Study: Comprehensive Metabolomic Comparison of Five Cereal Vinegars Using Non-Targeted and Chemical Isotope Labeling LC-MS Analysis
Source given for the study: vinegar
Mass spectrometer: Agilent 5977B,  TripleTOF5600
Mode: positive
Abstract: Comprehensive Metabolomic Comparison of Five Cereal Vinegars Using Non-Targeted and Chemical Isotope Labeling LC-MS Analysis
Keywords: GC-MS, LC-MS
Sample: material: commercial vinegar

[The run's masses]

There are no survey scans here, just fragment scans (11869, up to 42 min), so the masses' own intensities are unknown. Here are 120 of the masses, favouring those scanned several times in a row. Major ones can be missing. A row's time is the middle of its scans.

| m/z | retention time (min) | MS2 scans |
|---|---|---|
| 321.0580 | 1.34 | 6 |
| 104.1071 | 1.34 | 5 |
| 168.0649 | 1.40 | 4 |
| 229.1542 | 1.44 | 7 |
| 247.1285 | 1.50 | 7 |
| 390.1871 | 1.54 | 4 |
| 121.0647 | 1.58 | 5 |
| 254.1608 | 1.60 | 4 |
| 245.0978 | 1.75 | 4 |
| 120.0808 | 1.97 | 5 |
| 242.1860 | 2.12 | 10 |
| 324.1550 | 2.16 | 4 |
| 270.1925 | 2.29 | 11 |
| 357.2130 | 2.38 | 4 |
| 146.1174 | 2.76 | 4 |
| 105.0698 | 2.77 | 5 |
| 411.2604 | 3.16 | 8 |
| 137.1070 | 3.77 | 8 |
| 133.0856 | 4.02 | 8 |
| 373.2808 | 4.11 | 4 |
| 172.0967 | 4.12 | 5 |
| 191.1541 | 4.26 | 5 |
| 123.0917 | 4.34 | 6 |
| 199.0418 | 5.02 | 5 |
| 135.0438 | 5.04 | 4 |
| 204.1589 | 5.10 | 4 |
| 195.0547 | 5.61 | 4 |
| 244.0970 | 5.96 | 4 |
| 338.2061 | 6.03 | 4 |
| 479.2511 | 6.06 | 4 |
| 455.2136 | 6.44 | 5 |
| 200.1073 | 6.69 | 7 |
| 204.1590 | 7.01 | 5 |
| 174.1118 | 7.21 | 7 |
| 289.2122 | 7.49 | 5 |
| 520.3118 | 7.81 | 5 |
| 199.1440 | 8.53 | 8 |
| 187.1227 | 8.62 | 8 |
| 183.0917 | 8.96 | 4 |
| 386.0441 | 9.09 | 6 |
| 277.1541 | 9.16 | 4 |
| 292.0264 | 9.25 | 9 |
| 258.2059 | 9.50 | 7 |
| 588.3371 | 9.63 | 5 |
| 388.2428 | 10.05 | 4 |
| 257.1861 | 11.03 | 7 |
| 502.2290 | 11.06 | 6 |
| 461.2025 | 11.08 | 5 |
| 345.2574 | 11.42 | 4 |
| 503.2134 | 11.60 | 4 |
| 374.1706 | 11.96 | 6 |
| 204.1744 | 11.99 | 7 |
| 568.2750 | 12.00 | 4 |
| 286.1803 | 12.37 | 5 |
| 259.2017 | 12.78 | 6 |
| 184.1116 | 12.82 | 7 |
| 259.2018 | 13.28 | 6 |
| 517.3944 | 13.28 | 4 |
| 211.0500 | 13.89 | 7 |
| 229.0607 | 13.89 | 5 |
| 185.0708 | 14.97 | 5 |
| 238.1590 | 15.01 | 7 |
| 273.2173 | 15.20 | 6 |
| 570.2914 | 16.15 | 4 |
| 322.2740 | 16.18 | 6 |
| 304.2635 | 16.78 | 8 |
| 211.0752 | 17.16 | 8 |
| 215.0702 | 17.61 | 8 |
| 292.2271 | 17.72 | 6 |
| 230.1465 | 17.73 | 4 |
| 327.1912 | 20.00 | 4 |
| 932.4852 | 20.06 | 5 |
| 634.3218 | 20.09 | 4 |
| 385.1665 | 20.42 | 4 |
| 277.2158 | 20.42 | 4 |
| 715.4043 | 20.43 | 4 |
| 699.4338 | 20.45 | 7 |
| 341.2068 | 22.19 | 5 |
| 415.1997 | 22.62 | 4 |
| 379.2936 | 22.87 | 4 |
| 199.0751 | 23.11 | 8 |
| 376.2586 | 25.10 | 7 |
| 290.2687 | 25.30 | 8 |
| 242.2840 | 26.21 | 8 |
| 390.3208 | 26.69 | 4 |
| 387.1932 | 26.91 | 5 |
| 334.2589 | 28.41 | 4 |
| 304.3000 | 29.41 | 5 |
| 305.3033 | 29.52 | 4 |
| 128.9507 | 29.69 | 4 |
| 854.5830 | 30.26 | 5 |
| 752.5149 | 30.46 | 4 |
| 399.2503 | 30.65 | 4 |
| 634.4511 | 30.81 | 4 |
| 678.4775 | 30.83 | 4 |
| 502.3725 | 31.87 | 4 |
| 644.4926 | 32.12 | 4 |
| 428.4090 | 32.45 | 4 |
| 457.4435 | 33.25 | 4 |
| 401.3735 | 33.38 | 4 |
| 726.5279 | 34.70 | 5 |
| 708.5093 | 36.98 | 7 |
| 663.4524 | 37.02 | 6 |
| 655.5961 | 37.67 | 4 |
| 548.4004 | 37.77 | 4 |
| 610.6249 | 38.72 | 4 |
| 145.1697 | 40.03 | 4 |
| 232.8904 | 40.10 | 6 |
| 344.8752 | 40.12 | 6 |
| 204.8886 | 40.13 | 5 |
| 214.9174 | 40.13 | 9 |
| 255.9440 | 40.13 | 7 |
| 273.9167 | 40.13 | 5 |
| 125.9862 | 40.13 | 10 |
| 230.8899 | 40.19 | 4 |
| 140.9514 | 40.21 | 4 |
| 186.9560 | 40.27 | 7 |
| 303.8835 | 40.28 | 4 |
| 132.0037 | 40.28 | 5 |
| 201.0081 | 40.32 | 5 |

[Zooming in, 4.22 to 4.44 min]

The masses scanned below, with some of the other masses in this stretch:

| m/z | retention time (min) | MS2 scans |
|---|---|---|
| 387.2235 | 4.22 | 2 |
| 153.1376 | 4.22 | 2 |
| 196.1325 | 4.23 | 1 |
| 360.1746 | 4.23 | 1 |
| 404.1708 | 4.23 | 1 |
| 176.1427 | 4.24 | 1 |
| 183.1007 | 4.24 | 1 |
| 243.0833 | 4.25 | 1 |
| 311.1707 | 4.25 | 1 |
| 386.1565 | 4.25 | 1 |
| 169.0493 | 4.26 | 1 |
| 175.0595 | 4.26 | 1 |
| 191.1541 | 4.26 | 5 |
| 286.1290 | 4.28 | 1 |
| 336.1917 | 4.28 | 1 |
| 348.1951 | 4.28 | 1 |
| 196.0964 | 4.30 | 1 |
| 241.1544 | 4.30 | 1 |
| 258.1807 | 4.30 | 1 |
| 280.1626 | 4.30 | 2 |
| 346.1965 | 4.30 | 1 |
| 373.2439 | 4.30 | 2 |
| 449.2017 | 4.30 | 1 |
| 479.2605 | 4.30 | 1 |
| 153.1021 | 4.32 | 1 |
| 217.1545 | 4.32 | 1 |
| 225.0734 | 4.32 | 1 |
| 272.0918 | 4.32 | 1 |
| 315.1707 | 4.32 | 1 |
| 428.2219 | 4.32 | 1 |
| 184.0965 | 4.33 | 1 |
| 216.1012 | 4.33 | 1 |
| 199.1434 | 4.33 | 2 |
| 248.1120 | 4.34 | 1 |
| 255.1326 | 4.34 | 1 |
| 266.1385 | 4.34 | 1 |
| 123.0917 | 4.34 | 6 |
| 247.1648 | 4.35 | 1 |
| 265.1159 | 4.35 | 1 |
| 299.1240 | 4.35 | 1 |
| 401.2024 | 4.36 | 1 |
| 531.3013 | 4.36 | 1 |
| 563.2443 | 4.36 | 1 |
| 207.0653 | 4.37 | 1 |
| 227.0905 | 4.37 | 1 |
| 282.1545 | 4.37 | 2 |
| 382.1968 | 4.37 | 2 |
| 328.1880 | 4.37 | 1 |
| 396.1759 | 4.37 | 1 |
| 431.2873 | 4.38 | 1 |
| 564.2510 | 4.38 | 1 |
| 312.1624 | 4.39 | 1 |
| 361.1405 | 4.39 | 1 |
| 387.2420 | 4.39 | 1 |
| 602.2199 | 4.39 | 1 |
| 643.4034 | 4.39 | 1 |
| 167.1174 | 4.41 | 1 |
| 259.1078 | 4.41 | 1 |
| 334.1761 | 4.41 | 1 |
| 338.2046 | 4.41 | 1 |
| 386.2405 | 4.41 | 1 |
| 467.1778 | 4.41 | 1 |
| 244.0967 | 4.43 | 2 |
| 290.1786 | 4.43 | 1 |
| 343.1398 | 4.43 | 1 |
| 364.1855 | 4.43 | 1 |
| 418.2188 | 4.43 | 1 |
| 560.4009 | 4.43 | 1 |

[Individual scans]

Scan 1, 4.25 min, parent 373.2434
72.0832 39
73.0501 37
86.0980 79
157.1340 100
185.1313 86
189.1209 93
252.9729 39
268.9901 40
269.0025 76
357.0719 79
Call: Ion formula probably C17H33N4O5+. Much of the strong signal is not assigned to this ion.

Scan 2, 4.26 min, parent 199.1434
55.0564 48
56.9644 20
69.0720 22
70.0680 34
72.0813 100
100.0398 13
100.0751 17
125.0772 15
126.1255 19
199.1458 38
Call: Ion formula probably C10H19N2O2+. This spectrum alone may not be enough to confirm it.

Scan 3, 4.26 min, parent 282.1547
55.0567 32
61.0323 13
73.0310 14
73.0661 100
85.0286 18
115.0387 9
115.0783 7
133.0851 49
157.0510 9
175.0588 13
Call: Low-mass fragments fit 85.0286 C4H5O2+, 73.0661 C4H9O+. No formula scored well. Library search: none.

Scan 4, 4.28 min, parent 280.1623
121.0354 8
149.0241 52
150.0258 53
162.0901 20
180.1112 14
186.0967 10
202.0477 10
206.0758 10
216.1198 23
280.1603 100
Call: No formula scored well. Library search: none.

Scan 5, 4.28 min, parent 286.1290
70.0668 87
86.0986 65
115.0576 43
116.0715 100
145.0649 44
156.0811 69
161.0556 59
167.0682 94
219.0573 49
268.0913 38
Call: Low-mass fragments fit 116.0715 C5H10NO2+. No formula scored well. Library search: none.

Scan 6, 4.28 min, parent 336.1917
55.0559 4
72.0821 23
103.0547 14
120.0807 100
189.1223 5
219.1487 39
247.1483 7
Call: Likely formula C17H25N3O4 ([M+H]+, ion C17H26N3O4+). Estimated probability 0.98.
Peaks:
  72.0821: C4H10N+
  103.0547: C8H7+
  120.0807: C8H10N+
  189.1223: C8H17N2O3+
  219.1487: C13H19N2O+

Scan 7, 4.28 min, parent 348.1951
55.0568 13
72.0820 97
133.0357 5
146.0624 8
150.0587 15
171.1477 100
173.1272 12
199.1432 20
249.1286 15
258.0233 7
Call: Likely formula C15H29N3O4S ([M+H]+, ion C15H30N3O4S+). Estimated probability 0.96.
Possible structures for C15H29N3O4S [M+H]+ (probability):
  Val-Val-Met, CSCCC(NC(=O)C(NC(=O)C(N)C(C)C)C(C)C)C(=O)O, p=0.39
  something else, p=0.61
Peaks:
  72.0820: C4H10N+
  146.0624: C6H12NOS+
  150.0587: C5H12NO2S+
  173.1272: C8H17N2O2+
  199.1432: C10H19N2O2+
  249.1286: C10H21N2O3S+ (C5H9NO lost)

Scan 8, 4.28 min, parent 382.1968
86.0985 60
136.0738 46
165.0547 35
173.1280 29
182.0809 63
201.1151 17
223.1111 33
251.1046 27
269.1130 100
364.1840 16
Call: [M+H]+ of C18H27N3O6; a weak lead is Ile-Ser-Tyr, CCC(C)C(N)C(=O)NC(CO)C(=O)NC(Cc1ccc(O)cc1)C(=O)O or something close to it. Estimated probability 0.52. Class: Polypeptides.
Possible structures for C18H27N3O6 [M+H]+ (probability):
  Ile-Ser-Tyr, CCC(C)C(N)C(=O)NC(CO)C(=O)NC(Cc1ccc(O)cc1)C(=O)O, p=0.32
  something else, p=0.68
Peaks:
  165.0547: C9H9O3+
  173.1280: C8H17N2O2+
  182.0809: C9H12NO3+
  223.1111: C16H15O+
  251.1046: C12H15N2O4+
  269.1130: C12H17N2O5+
  364.1840: C18H26N3O5+ (H2O lost)

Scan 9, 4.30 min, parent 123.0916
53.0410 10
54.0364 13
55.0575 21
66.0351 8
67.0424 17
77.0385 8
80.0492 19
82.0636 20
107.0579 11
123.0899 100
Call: Low-mass fragments fit 80.0492 C5H6N+, 77.0385 C6H5+, 66.0351 C4H4N+. No formula scored well. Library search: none.

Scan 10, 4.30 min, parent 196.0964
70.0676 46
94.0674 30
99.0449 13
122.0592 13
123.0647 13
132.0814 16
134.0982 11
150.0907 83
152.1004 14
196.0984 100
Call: Ion formula probably C10H14NO3+. This spectrum alone may not be enough to confirm it.

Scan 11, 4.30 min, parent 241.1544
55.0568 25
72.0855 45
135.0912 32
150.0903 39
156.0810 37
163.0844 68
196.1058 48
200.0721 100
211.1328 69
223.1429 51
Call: Ion formula probably C12H21N2O3+. Possibly formed in the source. Much of the strong signal is not assigned to this ion.

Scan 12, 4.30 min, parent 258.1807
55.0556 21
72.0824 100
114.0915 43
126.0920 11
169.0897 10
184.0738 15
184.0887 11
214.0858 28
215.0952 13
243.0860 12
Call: Likely formula C12H23N3O3 ([M+H]+, ion C12H24N3O3+). Much of the strong signal is not assigned to this ion.

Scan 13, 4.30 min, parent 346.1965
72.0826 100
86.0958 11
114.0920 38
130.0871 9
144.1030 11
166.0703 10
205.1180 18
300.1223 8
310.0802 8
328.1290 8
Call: Likely formula C15H27N3O6 ([M+H]+, ion C15H28N3O6+).

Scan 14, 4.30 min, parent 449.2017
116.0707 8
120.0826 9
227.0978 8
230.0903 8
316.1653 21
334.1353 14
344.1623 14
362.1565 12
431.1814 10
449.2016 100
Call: Likely formula C19H30N4O7 ([M+Na]+, ion C19H30N4NaO7+). Estimated probability 0.89. Class: Polypeptides. This ion alone may not settle the call.
Peaks:
  116.0707: C5H10NO2+
  227.0978: C5H15N4O6+
  230.0903: C10H13N3NaO2+
  334.1353: C14H21N3NaO5+
  344.1623: C18H22N3O4+
  362.1565: C17H25NNaO6+ (C2H5N3O lost)
  449.2016: precursor

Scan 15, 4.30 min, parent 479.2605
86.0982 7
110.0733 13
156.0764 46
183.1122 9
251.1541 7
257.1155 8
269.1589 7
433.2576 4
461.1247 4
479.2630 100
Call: Likely formula C22H34N6O6 ([M+H]+, ion C22H35N6O6+). Estimated probability 0.76.
Possible structures for C22H34N6O6 [M+H]+ (probability):
  CCC(C)C(NC(=O)C(NC(=O)C1CCC(=O)N1)C(C)C)C(=O)NC(Cc1cnc[nH]1)C(=O)O (in silico), p=0.08
  CC(C)CC(NC(=O)C(NC(=O)C1CCC(=O)N1)C(C)C)C(=O)NC(Cc1cnc[nH]1)C(=O)O (in silico), p=0.04
  something else, p=0.88
Peaks:
  156.0764: C6H10N3O2+
  183.1122: C9H15N2O2+
  251.1541: C17H19N2+
  433.2576: C21H33N6O4+ (CH2O2 lost)
  479.2630: precursor

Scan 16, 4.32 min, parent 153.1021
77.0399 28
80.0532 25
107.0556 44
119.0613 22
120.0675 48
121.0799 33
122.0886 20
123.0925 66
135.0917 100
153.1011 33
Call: Likely formula C8H12N2O ([M+H]+, ion C8H13N2O+). Estimated probability 0.82.
Peaks:
  77.0399: C6H5+ (C2H8N2O lost)
  119.0613: C7H7N2+
  123.0925: C7H11N2+ (CH2O lost)
  135.0917: C8H11N2+ (H2O lost)
  153.1011: precursor

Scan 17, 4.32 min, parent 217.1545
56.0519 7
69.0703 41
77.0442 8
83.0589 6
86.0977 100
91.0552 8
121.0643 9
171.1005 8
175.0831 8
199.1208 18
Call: Ion formula probably C10H21N2O3+. Estimated probability 0.58. Class: Carboxylic acids and derivatives.
Peaks:
  69.0703: C5H9+
  86.0977: C5H12N+
  91.0552: C7H7+
  121.0643: C8H9O+
  171.1005: C9H15O3+ (CH6N2 lost)

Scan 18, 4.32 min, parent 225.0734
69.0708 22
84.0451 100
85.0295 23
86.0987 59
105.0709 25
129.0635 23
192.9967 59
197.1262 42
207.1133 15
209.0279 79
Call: Low-mass fragments fit 85.0295 C4H5O2+, 84.0451 C4H6NO+, 69.0708 C5H9+. Commonly read as 84.0451 (glutamate or glutamine fragment), though other structures fit. No formula scored well. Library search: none.

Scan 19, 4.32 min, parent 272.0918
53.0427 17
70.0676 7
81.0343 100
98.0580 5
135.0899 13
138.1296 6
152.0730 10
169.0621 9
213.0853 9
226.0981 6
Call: Ion formula probably C15H14NO4+. Estimated probability 0.81.
Peaks:
  81.0343: C5H5O+

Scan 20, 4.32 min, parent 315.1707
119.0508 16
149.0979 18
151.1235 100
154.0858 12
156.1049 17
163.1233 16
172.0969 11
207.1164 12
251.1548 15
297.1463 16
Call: Losses from the precursor: CH2O2 + H2O to 251.1548. Low-mass fragments fit 151.1235 C9H15N2+. Tentative formulas, best first: C18H23N2O3+, score 0.09. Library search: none.

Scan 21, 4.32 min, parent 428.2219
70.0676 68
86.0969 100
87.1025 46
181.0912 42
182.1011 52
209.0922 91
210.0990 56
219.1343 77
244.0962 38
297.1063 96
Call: Likely formula C19H30N4O7 ([M+H]+, ion C19H31N4O7+). Estimated probability 0.87. Class: Polypeptides. What was isolated is the M+1 isotope of that ion.

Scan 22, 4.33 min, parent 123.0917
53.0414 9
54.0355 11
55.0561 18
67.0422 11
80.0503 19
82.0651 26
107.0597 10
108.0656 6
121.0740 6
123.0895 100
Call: Low-mass fragments fit 82.0651 C5H8N+, 80.0503 C5H6N+. No formula scored well. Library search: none.

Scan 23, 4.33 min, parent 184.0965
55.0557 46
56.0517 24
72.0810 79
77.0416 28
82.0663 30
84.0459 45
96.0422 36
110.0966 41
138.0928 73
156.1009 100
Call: Ion formula probably C9H14NO3+. This spectrum alone may not be enough to confirm it.

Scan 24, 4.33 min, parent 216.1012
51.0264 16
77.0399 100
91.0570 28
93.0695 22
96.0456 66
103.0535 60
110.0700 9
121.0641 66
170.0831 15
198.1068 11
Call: Likely formula C13H13NO2 ([M+H]+, ion C13H14NO2+). Estimated probability 0.77.
Peaks:
  77.0399: C6H5+
  93.0695: C7H9+
  96.0456: C5H6NO+
  103.0535: C8H7+
  121.0641: C8H9O+ (C5H5NO lost)

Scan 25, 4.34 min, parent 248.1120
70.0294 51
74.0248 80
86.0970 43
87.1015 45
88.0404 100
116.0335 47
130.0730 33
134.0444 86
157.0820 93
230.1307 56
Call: Likely formula C10H17NO6 ([M+H]+, ion C10H18NO6+).

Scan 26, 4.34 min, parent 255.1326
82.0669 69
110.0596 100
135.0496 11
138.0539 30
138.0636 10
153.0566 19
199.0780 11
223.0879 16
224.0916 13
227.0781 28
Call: Ion formula probably C12H19N2O4+. Estimated probability 0.78.
Peaks:
  110.0596: C6H8NO+
  138.0539: C7H8NO2+
  224.0916: C11H14NO4+ (CH5N lost)

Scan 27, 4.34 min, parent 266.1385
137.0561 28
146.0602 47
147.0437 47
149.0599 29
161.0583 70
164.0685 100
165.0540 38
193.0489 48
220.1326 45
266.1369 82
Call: Ion formula C14H20NO4+; adduct and structure open.

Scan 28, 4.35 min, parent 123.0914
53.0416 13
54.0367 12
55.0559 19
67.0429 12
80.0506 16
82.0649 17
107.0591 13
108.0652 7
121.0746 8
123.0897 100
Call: Low-mass fragments fit 82.0649 C5H8N+, 80.0506 C5H6N+. No formula scored well. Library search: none.

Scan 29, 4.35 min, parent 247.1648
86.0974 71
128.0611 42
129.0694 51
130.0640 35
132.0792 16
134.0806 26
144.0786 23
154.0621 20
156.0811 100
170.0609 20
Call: Likely formula C11H22N2O4 ([M+H]+, ion C11H23N2O4+). Estimated probability 0.91. Class: Carboxylic acids and derivatives.
Peaks:
  86.0974: C5H12N+
  129.0694: C10H9+
  130.0640: C9H8N+
  134.0806: C5H12NO3+

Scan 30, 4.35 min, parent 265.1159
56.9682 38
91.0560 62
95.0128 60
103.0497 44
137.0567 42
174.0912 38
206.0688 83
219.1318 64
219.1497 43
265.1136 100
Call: Low-mass fragments fit 103.0497 C3H7N2O2+, 95.0128 C5H3O2+. No formula scored well. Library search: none.

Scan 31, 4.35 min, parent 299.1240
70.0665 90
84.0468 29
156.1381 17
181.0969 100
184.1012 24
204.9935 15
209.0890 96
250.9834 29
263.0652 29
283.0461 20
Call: No formula scored well. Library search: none.

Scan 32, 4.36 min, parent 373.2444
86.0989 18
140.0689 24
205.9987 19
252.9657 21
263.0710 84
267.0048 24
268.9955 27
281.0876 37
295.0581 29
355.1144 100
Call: No formula scored well. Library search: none.

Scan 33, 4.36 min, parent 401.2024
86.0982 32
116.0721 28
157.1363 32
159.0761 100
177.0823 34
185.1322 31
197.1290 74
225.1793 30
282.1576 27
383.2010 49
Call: No formula scored well. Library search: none.

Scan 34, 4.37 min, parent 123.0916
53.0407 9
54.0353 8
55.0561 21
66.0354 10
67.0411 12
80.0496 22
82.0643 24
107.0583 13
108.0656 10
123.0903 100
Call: Ion formula C7H11N2+; adduct and structure open.

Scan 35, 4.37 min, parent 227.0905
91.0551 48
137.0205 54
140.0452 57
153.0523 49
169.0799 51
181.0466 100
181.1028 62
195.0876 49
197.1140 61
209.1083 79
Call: Low-mass fragments fit 91.0551 C7H7+. Commonly read as 91.0551 (benzyl or tropylium), though other structures fit. No formula scored well. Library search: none.

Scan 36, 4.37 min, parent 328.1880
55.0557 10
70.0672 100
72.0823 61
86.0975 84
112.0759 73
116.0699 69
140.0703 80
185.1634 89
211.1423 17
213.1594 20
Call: Low-mass fragments fit 116.0699 C5H10NO2+, 86.0975 C5H12N+. Commonly read as 86.0975 (leucine or isoleucine immonium), though other structures fit. No formula scored well. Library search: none.

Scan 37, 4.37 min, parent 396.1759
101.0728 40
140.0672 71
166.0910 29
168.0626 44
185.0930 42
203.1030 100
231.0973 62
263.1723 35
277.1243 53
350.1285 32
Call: No formula scored well. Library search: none.

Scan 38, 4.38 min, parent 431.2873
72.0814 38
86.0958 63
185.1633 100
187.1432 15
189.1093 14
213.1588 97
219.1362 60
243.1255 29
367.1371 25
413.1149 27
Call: Low-mass fragments fit 86.0958 C5H12N+, 72.0814 C4H10N+. Commonly read as 86.0958 (leucine or isoleucine immonium), though other structures fit. No formula scored well. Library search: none.

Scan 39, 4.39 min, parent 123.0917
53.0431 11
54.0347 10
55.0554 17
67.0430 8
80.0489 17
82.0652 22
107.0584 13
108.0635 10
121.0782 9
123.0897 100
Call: Low-mass fragments fit 82.0652 C5H8N+, 55.0554 C4H7+, 54.0347 C3H4N+. Tentative formulas, best first: C7H11N2+, score 0.31. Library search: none.

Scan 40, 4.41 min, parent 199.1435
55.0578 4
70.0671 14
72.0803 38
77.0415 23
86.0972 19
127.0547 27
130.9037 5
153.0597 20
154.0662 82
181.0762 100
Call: Ion formula probably C10H19N2O2+. This spectrum alone may not be enough to confirm it. Much of the strong signal is not assigned to this ion.

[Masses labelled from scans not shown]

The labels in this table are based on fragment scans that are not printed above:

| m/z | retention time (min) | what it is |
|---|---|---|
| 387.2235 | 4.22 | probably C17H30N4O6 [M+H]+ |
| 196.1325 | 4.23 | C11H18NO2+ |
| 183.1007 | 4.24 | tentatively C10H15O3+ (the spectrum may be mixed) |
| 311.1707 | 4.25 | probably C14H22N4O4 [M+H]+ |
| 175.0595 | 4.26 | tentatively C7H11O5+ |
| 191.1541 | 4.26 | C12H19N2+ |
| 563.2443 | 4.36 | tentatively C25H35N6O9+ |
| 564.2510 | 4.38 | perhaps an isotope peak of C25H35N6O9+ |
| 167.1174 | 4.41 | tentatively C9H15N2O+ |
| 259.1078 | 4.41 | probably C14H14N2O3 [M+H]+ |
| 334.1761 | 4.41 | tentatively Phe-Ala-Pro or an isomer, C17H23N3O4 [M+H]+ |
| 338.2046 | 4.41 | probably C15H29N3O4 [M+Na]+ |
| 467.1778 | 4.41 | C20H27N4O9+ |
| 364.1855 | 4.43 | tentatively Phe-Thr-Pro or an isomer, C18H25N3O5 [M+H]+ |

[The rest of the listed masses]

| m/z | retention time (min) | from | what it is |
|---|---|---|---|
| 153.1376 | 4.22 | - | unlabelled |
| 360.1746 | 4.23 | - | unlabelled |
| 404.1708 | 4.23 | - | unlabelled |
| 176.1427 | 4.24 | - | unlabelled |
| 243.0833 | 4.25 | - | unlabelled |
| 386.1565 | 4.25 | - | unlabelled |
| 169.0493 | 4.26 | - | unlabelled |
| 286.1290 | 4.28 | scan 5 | unlabelled |
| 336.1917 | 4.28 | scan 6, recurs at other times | probably C17H25N3O4 [M+H]+ (perhaps background, or a peak's tail) |
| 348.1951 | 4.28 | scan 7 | probably C15H29N3O4S [M+H]+ |
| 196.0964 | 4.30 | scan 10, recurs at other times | tentatively C10H14NO3+ (perhaps background, or a peak's tail) |
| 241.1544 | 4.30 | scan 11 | tentatively C12H21N2O3+ (the spectrum may be mixed) |
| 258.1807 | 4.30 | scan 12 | probably C12H23N3O3 [M+H]+ (the spectrum may be mixed) |
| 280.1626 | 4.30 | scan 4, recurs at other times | unlabelled (perhaps background, or a peak's tail) |
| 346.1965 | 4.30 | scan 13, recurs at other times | probably C15H27N3O6 [M+H]+ (perhaps background, or a peak's tail) |
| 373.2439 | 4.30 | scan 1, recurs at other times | tentatively C17H33N4O5+ (the spectrum may be mixed) (perhaps background, or a peak's tail) |
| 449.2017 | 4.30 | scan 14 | probably C19H30N4O7 [M+Na]+ |
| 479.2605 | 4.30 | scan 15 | probably C22H34N6O6 [M+H]+ |
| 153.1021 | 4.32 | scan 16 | probably C8H12N2O [M+H]+ |
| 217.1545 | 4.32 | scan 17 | tentatively C10H21N2O3+ |
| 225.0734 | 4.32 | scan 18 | unlabelled |
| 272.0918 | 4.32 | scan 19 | tentatively C15H14NO4+ |
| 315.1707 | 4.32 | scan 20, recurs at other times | unlabelled (perhaps background, or a peak's tail) |
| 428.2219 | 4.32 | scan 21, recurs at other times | perhaps an isotope peak of C19H31N4O7+ (perhaps background, or a peak's tail) |
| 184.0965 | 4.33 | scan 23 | tentatively C9H14NO3+ |
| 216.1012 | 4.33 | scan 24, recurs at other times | probably C13H13NO2 [M+H]+ (perhaps background, or a peak's tail) |
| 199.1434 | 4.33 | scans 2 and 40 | tentatively C10H19N2O2+ |
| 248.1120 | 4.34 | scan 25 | probably C10H17NO6 [M+H]+ |
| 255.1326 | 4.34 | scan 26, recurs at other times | tentatively C12H19N2O4+ (perhaps background, or a peak's tail) |
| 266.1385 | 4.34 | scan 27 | probably C14H20NO4+ |
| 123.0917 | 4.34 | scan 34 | probably C7H11N2+ |
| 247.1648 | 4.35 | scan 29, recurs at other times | probably C11H22N2O4 [M+H]+ (perhaps background, or a peak's tail) |
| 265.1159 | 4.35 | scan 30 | unlabelled |
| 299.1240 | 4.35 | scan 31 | unlabelled |
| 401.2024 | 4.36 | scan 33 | unlabelled |
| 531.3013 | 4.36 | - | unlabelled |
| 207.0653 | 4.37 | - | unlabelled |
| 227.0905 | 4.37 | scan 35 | unlabelled |
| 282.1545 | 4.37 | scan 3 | unlabelled |
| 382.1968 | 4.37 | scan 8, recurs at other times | tentatively Ile-Ser-Tyr or an isomer, C18H27N3O6 [M+H]+ (perhaps background, or a peak's tail) |
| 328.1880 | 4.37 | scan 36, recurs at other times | unlabelled (perhaps background, or a peak's tail) |
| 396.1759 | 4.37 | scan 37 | unlabelled |
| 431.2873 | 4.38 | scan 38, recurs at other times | unlabelled (perhaps background, or a peak's tail) |
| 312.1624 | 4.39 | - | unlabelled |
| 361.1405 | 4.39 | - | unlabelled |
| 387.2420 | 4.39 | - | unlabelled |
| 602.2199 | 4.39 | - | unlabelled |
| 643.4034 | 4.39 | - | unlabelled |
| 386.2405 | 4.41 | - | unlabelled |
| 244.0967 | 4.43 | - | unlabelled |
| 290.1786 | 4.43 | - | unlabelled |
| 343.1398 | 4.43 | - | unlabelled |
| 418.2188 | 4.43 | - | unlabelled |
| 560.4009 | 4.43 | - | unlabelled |